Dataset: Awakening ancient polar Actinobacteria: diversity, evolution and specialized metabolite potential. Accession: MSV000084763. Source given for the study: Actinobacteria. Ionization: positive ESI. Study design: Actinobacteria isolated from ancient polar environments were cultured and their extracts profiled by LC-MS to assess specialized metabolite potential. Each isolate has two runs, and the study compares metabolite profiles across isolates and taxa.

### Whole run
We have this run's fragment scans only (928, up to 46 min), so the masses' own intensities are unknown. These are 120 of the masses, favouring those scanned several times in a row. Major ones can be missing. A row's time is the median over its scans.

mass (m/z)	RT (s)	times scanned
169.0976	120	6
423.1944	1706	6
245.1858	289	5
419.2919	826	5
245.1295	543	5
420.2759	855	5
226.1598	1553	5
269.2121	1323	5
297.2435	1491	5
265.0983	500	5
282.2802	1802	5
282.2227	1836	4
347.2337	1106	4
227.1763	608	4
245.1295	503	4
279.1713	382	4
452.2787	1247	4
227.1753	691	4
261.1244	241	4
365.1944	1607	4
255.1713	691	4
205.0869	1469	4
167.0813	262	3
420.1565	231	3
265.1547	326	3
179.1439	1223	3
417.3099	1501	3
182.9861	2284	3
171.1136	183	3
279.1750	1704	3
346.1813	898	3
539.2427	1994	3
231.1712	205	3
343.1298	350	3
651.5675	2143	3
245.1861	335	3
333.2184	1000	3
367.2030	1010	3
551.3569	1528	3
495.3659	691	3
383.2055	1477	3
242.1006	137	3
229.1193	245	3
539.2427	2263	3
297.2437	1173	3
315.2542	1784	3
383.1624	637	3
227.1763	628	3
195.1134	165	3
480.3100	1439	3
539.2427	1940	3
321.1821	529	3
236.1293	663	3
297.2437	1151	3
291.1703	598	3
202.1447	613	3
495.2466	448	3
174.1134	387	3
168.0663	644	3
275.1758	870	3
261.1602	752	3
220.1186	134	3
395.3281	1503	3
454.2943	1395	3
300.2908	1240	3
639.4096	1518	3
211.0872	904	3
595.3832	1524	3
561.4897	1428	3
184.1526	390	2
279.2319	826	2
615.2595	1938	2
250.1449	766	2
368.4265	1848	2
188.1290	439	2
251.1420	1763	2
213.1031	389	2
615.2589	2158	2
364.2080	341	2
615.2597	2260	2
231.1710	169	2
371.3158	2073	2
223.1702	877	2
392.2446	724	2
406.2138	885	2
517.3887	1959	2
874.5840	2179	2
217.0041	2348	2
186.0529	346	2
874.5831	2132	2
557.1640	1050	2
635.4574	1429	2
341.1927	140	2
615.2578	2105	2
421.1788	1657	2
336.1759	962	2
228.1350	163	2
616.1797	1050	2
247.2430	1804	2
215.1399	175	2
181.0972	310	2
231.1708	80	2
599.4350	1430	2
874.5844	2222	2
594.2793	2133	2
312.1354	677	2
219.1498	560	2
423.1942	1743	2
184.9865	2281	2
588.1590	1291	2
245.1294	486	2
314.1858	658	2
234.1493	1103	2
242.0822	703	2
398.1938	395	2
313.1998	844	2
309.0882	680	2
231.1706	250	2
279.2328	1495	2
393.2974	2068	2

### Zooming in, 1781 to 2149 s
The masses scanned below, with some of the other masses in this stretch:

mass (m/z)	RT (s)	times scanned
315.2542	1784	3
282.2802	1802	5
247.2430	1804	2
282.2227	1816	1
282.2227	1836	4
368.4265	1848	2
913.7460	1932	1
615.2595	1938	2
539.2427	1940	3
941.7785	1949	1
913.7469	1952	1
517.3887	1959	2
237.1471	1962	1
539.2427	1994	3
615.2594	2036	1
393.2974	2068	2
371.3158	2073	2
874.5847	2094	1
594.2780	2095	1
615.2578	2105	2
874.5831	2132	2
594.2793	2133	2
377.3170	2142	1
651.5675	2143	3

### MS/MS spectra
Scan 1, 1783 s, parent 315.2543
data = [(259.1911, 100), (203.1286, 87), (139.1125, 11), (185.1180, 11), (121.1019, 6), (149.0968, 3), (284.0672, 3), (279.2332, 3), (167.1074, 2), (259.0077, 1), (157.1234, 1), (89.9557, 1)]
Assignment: C18H34O4, seen as [M+H]+. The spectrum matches Dibutyl sebacate, C(C)CCOC(=O)CCCCCCCCC(=O)OCCCC (MSI level 2). Class: Lipids and lipid-like molecules > Fatty Acyls.
Assigned peaks:
  121.1019 C9H13+
  139.1125 C9H15O+
  149.0968 C10H13O+
  157.1234 C9H17O2+
  167.1074 C10H15O2+
  185.1180 C10H17O3+
  203.1286 C10H19O4+
  259.1911 C14H27O4+ (loss of C4H8)

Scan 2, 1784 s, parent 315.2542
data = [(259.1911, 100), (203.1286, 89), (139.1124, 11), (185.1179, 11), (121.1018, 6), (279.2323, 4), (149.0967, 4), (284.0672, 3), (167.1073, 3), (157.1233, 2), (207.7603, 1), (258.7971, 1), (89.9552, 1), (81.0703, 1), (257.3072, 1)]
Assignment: [M+H]+, C18H34O4, O(CCCC)C(=O)CCCCCCCCC(=O)OCCCC, Dibutyl sebacate [level 2]. Belongs to Lipids and lipid-like molecules / Fatty Acyls.
Assigned peaks:
  81.0703 C6H9+
  121.1018 C9H13+
  139.1124 C9H15O+
  149.0967 C10H13O+
  157.1233 C9H17O2+
  167.1073 C10H15O2+
  185.1179 C10H17O3+
  203.1286 C10H19O4+
  259.1911 C14H27O4+ (loss of C4H8)

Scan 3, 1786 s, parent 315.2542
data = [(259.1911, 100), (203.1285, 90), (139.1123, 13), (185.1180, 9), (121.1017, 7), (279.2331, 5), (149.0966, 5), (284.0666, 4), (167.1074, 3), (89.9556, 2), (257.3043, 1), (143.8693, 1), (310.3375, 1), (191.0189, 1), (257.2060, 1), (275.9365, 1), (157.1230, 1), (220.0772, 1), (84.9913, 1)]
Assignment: [M+H]+ of Dibutyl sebacate (C18H34O4); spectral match. CCCCOC(=O)CCCCCCCCC(=O)OCCCC. Compound class: Lipids and lipid-like molecules > Fatty Acyls.
Assigned peaks:
  121.1017 C9H13+
  139.1123 C9H15O+
  149.0966 C10H13O+
  157.1230 C9H17O2+
  167.1074 C10H15O2+
  185.1180 C10H17O3+
  203.1285 C10H19O4+
  259.1911 C14H27O4+ (loss of C4H8)

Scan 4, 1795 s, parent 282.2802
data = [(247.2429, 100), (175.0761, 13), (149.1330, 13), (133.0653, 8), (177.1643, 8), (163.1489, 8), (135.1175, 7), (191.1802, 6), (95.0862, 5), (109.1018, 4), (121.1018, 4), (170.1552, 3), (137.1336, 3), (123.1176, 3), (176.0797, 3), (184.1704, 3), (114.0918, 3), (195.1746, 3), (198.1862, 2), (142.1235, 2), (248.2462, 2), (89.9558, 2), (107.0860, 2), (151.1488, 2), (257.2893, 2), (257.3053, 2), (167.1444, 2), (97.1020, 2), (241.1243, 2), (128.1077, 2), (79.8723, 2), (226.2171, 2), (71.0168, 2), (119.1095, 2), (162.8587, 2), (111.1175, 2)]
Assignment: Ion formula C18H36NO+; adduct and structure open. Estimated probability 1.00.
Assigned peaks:
  95.0862 C7H11+
  109.1018 C8H13+
  135.1175 C10H15+
  149.1330 C11H17+
  247.2429 C18H31+ (loss of H2O + NH3)

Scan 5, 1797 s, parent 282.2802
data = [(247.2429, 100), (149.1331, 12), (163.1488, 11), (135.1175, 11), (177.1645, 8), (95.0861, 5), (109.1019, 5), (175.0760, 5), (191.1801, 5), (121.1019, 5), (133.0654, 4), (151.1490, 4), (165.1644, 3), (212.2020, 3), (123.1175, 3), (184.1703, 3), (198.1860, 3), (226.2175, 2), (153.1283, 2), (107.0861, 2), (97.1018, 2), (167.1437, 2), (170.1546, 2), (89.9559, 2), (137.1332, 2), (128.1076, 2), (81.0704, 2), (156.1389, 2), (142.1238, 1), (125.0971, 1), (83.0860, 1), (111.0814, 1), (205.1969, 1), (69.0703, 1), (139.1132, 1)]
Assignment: Ion formula C18H36NO+; adduct and structure open. Estimated probability 1.00. Likely class: Fatty Acyls.
Assigned peaks:
  95.0861 C7H11+
  109.1019 C8H13+
  121.1019 C9H13+
  135.1175 C10H15+
  149.1331 C11H17+
  247.2429 C18H31+ (loss of H2O + NH3)

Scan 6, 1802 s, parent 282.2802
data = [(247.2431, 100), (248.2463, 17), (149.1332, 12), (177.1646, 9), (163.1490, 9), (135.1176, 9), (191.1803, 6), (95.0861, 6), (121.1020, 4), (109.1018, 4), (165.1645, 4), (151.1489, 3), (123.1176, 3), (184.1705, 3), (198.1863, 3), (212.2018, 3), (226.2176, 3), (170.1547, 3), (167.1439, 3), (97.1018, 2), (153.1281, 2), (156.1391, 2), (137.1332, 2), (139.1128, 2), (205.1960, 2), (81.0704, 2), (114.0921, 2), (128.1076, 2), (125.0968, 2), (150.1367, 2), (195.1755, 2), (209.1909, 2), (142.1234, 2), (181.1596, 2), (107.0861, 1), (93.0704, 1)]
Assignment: Ion formula C18H36NO+; adduct and structure open. Estimated probability 1.00. Likely class: Fatty Acyls.
Assigned peaks:
  95.0861 C7H11+
  109.1018 C8H13+
  121.1020 C9H13+
  135.1176 C10H15+
  149.1332 C11H17+
  247.2431 C18H31+ (loss of H2O + NH3)

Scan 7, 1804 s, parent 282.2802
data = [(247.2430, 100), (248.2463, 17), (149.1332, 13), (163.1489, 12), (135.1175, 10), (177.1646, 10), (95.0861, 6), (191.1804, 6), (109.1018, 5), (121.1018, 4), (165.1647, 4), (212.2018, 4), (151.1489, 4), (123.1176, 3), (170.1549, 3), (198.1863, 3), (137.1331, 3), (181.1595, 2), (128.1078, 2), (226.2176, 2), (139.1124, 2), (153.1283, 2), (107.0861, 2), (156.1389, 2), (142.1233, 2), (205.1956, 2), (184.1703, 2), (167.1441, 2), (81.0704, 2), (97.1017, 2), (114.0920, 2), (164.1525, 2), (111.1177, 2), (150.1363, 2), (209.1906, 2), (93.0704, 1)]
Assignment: Ion formula C18H36NO+; adduct and structure open. Estimated probability 1.00. Likely class: Fatty Acyls.
Assigned peaks:
  95.0861 C7H11+
  109.1018 C8H13+
  121.1018 C9H13+
  135.1175 C10H15+
  149.1332 C11H17+
  247.2430 C18H31+ (loss of H2O + NH3)

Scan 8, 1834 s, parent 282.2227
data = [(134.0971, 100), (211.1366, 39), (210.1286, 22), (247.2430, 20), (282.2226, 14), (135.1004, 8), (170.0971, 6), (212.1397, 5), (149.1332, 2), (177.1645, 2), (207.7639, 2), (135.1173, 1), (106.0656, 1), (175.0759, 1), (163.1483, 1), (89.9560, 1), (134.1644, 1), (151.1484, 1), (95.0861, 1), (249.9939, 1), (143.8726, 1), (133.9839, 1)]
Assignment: C20H28N+; most likely C20H27N as [M+H]+. No structure assigned. Estimated probability 0.98. Likely class: Benzene and substituted derivatives.
Possible structures for C20H27N [M+H]+ (probability):
  N-phenyl-4-(2,4,4-trimethylpentan-2-yl)aniline, CC(C)(C)CC(C)(C)c1ccc(Nc2ccccc2)cc1 0.32
  DBDPA, CC(C)(C)c1ccc(Nc2ccc(C(C)(C)C)cc2)cc1 0.04
  something else 0.64
Assigned peaks:
  134.0971 C9H12N+
  170.0971 C12H12N+
  210.1286 C15H16N+ (loss of C5H12)
  211.1366 C15H17N+•
  282.2226 precursor

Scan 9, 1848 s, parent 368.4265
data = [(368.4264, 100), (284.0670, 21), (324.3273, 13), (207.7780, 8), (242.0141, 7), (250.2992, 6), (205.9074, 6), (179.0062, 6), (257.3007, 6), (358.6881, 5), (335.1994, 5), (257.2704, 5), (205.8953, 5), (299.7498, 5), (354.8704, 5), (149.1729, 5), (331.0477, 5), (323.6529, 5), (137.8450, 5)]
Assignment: Ion formula probably C25H54N+. A better scan would help confirm this.

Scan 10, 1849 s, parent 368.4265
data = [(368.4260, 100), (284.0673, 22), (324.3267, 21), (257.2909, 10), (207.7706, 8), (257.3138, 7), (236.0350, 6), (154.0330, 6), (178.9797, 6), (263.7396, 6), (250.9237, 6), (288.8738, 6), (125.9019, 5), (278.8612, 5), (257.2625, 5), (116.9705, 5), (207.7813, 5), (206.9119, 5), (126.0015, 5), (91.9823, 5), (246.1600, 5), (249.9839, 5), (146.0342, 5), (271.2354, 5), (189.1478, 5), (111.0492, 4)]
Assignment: Ion formula probably C25H54N+.

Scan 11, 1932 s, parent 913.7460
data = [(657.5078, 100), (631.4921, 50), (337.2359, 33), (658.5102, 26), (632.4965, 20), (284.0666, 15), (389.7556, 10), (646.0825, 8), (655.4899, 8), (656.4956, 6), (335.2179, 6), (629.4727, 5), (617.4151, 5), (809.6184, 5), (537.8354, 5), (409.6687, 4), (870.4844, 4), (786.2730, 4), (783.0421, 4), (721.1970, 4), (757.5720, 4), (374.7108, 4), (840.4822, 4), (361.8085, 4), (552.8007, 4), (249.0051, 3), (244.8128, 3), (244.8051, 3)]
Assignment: Ion formula probably C55H102NaO8+.
Assigned peaks:
  337.2359 C18H34NaO4+
  655.4899 C39H68NaO6+
  657.5078 C39H70NaO6+

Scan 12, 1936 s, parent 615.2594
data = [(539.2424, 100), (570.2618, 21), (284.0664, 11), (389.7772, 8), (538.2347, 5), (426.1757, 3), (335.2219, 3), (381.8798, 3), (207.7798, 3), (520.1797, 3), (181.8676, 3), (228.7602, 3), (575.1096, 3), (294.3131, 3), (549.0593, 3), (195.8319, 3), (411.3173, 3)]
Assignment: Ranked ion formulas (unconfirmed): C29H44O12P+ 0.11. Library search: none.

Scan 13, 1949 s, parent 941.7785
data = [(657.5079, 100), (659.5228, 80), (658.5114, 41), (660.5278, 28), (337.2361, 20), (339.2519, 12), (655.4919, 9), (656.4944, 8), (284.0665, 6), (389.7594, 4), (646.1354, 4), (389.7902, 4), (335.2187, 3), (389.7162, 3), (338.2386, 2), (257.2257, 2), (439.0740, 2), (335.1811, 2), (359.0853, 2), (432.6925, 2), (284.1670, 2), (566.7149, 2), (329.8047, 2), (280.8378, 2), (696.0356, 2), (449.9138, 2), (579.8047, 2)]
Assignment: Ion formula probably C57H106NaO8+.
Assigned peaks:
  337.2361 C18H34NaO4+
  339.2519 C18H36NaO4+
  655.4919 C39H68NaO6+
  657.5079 C39H70NaO6+
  659.5228 C39H72NaO6+

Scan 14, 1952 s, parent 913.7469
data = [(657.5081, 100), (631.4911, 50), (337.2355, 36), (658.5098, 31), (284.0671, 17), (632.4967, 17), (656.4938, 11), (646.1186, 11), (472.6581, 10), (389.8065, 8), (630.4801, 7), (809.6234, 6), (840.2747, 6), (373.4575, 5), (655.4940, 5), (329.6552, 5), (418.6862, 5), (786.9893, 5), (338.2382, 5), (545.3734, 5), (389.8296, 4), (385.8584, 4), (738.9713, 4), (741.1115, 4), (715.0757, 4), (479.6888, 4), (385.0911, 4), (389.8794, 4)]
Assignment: Ion formula probably C55H102NaO8+.
Assigned peaks:
  337.2355 C18H34NaO4+
  631.4911 C37H68NaO6+
  655.4940 C39H68NaO6+
  657.5081 C39H70NaO6+

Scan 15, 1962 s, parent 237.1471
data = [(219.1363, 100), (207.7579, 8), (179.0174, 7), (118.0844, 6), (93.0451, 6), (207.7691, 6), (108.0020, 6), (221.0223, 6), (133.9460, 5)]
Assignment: Neutral losses: H2O to 219.1363. No formula scored well. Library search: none.

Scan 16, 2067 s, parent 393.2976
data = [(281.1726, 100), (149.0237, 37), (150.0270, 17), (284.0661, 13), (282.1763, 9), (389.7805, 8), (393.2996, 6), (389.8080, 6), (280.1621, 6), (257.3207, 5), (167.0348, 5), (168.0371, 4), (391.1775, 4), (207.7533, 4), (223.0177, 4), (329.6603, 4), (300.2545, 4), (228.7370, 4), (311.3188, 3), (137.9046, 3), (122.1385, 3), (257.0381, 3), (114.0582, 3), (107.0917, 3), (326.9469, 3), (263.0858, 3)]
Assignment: [M+Na]+ of C22H42O4; a weak lead is Di(2-ethylhexyl) adipate, CCCCC(CC)COC(=O)CCCCC(=O)OCC(CC)CCCC or something close to it. A better scan would help confirm this. Estimated probability 0.58.
Possible structures for C22H42O4 [M+Na]+ (probability):
  Di(2-ethylhexyl) adipate, CCCCC(CC)COC(=O)CCCCC(=O)OCC(CC)CCCC 0.39
  Dioctyl adipate, CCCCCCCCOC(=O)CCCCC(=O)OCCCCCCCC 0.04
  something else 0.57
Assigned peaks:
  281.1726 C14H26NaO4+
  393.2996 precursor

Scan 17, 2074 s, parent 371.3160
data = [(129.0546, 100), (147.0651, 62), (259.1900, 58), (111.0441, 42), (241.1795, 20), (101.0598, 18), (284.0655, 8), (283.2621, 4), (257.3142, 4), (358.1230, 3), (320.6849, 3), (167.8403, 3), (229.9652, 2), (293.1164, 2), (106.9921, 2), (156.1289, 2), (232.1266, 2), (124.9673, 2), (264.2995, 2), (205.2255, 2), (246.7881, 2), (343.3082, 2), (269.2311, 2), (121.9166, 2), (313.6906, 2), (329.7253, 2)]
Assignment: Level 3: C22H42O4 | [M+H]+ | Di(2-ethylhexyl) adipate or isomer | CCCCC(CC)COC(=O)CCCCC(=O)OCC(CC)CCCC. Belongs to Lipids and lipid-like molecules / Fatty Acyls.
Assigned peaks:
  101.0598 C5H9O2+
  111.0441 C6H7O2+
  129.0546 C6H9O3+
  147.0651 C6H11O4+
  241.1795 C14H25O3+
  259.1900 C14H27O4+

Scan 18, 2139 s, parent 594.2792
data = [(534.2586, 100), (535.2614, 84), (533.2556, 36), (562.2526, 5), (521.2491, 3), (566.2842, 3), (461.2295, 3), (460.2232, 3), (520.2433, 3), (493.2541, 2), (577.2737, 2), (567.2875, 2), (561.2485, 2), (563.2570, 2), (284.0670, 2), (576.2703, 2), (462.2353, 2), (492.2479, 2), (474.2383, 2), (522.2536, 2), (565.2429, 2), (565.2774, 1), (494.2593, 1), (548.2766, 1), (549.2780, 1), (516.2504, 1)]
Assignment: Neutral losses: C2H4O2 to 534.2586. Ranked ion formulas (unconfirmed): C34H39F3N3OS+ 0.27. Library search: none.

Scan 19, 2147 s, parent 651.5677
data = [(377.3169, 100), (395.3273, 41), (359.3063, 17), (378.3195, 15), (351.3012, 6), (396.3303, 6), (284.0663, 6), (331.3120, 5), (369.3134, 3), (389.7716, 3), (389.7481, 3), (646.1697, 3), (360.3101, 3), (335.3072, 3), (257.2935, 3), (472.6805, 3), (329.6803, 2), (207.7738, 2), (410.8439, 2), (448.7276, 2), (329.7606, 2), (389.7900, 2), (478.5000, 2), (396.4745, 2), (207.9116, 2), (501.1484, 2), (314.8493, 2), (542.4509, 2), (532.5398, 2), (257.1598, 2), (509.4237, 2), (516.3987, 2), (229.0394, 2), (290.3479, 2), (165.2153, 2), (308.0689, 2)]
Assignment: Ranked ion formulas (unconfirmed): C39H75N2O5+ 0.09. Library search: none.

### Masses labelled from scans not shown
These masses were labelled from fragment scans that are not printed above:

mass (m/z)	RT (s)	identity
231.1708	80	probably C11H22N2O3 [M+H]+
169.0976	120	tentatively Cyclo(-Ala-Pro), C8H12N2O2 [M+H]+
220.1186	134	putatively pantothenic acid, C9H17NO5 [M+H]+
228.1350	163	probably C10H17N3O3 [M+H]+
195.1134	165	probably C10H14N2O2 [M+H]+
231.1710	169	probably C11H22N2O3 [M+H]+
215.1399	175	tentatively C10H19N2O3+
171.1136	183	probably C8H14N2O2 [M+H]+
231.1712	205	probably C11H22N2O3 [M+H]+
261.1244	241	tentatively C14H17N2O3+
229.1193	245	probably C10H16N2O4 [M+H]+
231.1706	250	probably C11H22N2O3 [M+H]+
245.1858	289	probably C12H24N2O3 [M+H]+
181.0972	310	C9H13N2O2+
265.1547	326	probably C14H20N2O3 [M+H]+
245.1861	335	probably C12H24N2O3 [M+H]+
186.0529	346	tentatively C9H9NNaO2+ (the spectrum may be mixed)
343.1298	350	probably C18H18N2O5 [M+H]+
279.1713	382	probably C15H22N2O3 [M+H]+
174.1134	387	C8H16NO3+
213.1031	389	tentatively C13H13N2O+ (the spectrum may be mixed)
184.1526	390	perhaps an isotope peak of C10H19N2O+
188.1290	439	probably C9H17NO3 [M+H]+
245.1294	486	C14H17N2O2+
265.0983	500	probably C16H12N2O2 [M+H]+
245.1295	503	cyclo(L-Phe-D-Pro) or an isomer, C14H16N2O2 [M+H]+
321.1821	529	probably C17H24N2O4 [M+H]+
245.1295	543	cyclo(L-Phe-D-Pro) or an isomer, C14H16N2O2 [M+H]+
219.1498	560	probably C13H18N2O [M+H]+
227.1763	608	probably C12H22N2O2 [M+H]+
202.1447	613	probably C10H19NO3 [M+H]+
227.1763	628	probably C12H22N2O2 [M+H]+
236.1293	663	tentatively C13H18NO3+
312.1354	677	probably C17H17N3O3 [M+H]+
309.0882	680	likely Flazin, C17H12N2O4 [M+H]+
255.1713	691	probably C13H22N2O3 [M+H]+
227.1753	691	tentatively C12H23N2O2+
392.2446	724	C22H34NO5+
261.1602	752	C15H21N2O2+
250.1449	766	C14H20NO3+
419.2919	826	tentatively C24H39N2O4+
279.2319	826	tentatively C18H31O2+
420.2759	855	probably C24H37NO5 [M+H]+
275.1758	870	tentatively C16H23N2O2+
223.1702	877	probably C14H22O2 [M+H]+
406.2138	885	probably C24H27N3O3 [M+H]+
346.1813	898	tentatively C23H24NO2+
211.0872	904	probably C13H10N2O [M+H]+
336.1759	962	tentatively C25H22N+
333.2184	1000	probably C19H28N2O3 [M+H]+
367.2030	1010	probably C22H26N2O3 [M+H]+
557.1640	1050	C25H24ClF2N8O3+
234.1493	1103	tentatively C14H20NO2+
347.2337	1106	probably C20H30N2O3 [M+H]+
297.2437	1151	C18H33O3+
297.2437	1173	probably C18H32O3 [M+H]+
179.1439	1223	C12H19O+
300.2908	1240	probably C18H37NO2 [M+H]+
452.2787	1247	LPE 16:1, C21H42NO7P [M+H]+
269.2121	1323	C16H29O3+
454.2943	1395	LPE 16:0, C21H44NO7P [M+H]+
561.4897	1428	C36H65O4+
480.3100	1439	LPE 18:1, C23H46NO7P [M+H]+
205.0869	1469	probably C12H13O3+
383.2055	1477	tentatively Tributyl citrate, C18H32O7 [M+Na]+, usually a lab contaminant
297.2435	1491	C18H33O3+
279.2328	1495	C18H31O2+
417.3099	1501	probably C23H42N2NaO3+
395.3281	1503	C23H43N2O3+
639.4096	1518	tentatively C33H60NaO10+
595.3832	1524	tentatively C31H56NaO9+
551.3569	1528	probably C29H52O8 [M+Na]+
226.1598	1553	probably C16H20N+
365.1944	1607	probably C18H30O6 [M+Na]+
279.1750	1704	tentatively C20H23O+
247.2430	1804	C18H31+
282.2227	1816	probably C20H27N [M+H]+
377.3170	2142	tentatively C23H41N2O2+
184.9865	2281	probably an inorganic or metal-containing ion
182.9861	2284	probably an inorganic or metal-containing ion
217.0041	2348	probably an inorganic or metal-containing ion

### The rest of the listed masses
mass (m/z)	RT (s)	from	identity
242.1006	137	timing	probably [M+Na]+ of the molecule that gives 220.1186 (putatively pantothenic acid)
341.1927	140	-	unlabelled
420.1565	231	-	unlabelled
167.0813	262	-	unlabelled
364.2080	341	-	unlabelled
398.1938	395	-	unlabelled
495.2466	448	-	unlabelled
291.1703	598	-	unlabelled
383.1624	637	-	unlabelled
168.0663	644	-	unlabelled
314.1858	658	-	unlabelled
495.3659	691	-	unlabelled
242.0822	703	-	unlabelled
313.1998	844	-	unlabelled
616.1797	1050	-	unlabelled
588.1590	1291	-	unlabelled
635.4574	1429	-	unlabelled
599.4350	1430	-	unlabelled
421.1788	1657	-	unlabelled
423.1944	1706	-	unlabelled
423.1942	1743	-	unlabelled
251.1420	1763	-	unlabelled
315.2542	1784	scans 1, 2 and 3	putatively Dibutyl sebacate, C18H34O4 [M+H]+, usually a lab contaminant
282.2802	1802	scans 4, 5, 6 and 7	C18H36NO+
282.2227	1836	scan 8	probably C20H27N [M+H]+
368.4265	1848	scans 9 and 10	tentatively C25H54N+
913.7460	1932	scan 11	tentatively C55H102NaO8+
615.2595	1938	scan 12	unlabelled
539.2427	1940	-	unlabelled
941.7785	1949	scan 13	tentatively C57H106NaO8+
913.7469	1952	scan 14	tentatively C55H102NaO8+
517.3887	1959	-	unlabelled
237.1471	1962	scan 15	unlabelled
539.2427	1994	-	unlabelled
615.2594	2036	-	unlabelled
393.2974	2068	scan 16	tentatively Di(2-ethylhexyl) adipate or an isomer, C22H42O4 [M+Na]+, usually a lab contaminant
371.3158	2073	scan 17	tentatively Di(2-ethylhexyl) adipate or an isomer, C22H42O4 [M+H]+, usually a lab contaminant
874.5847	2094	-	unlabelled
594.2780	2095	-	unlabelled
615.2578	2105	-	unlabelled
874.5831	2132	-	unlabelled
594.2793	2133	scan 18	unlabelled
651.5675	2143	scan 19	unlabelled
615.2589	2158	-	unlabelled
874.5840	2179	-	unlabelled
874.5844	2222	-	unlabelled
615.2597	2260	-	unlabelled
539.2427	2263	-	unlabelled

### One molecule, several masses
- At 134 s, 2 masses probably come from one molecule, putatively pantothenic acid (C9H17NO5): 220.1186 [M+H]+ and 242.1006 [M+Na]+.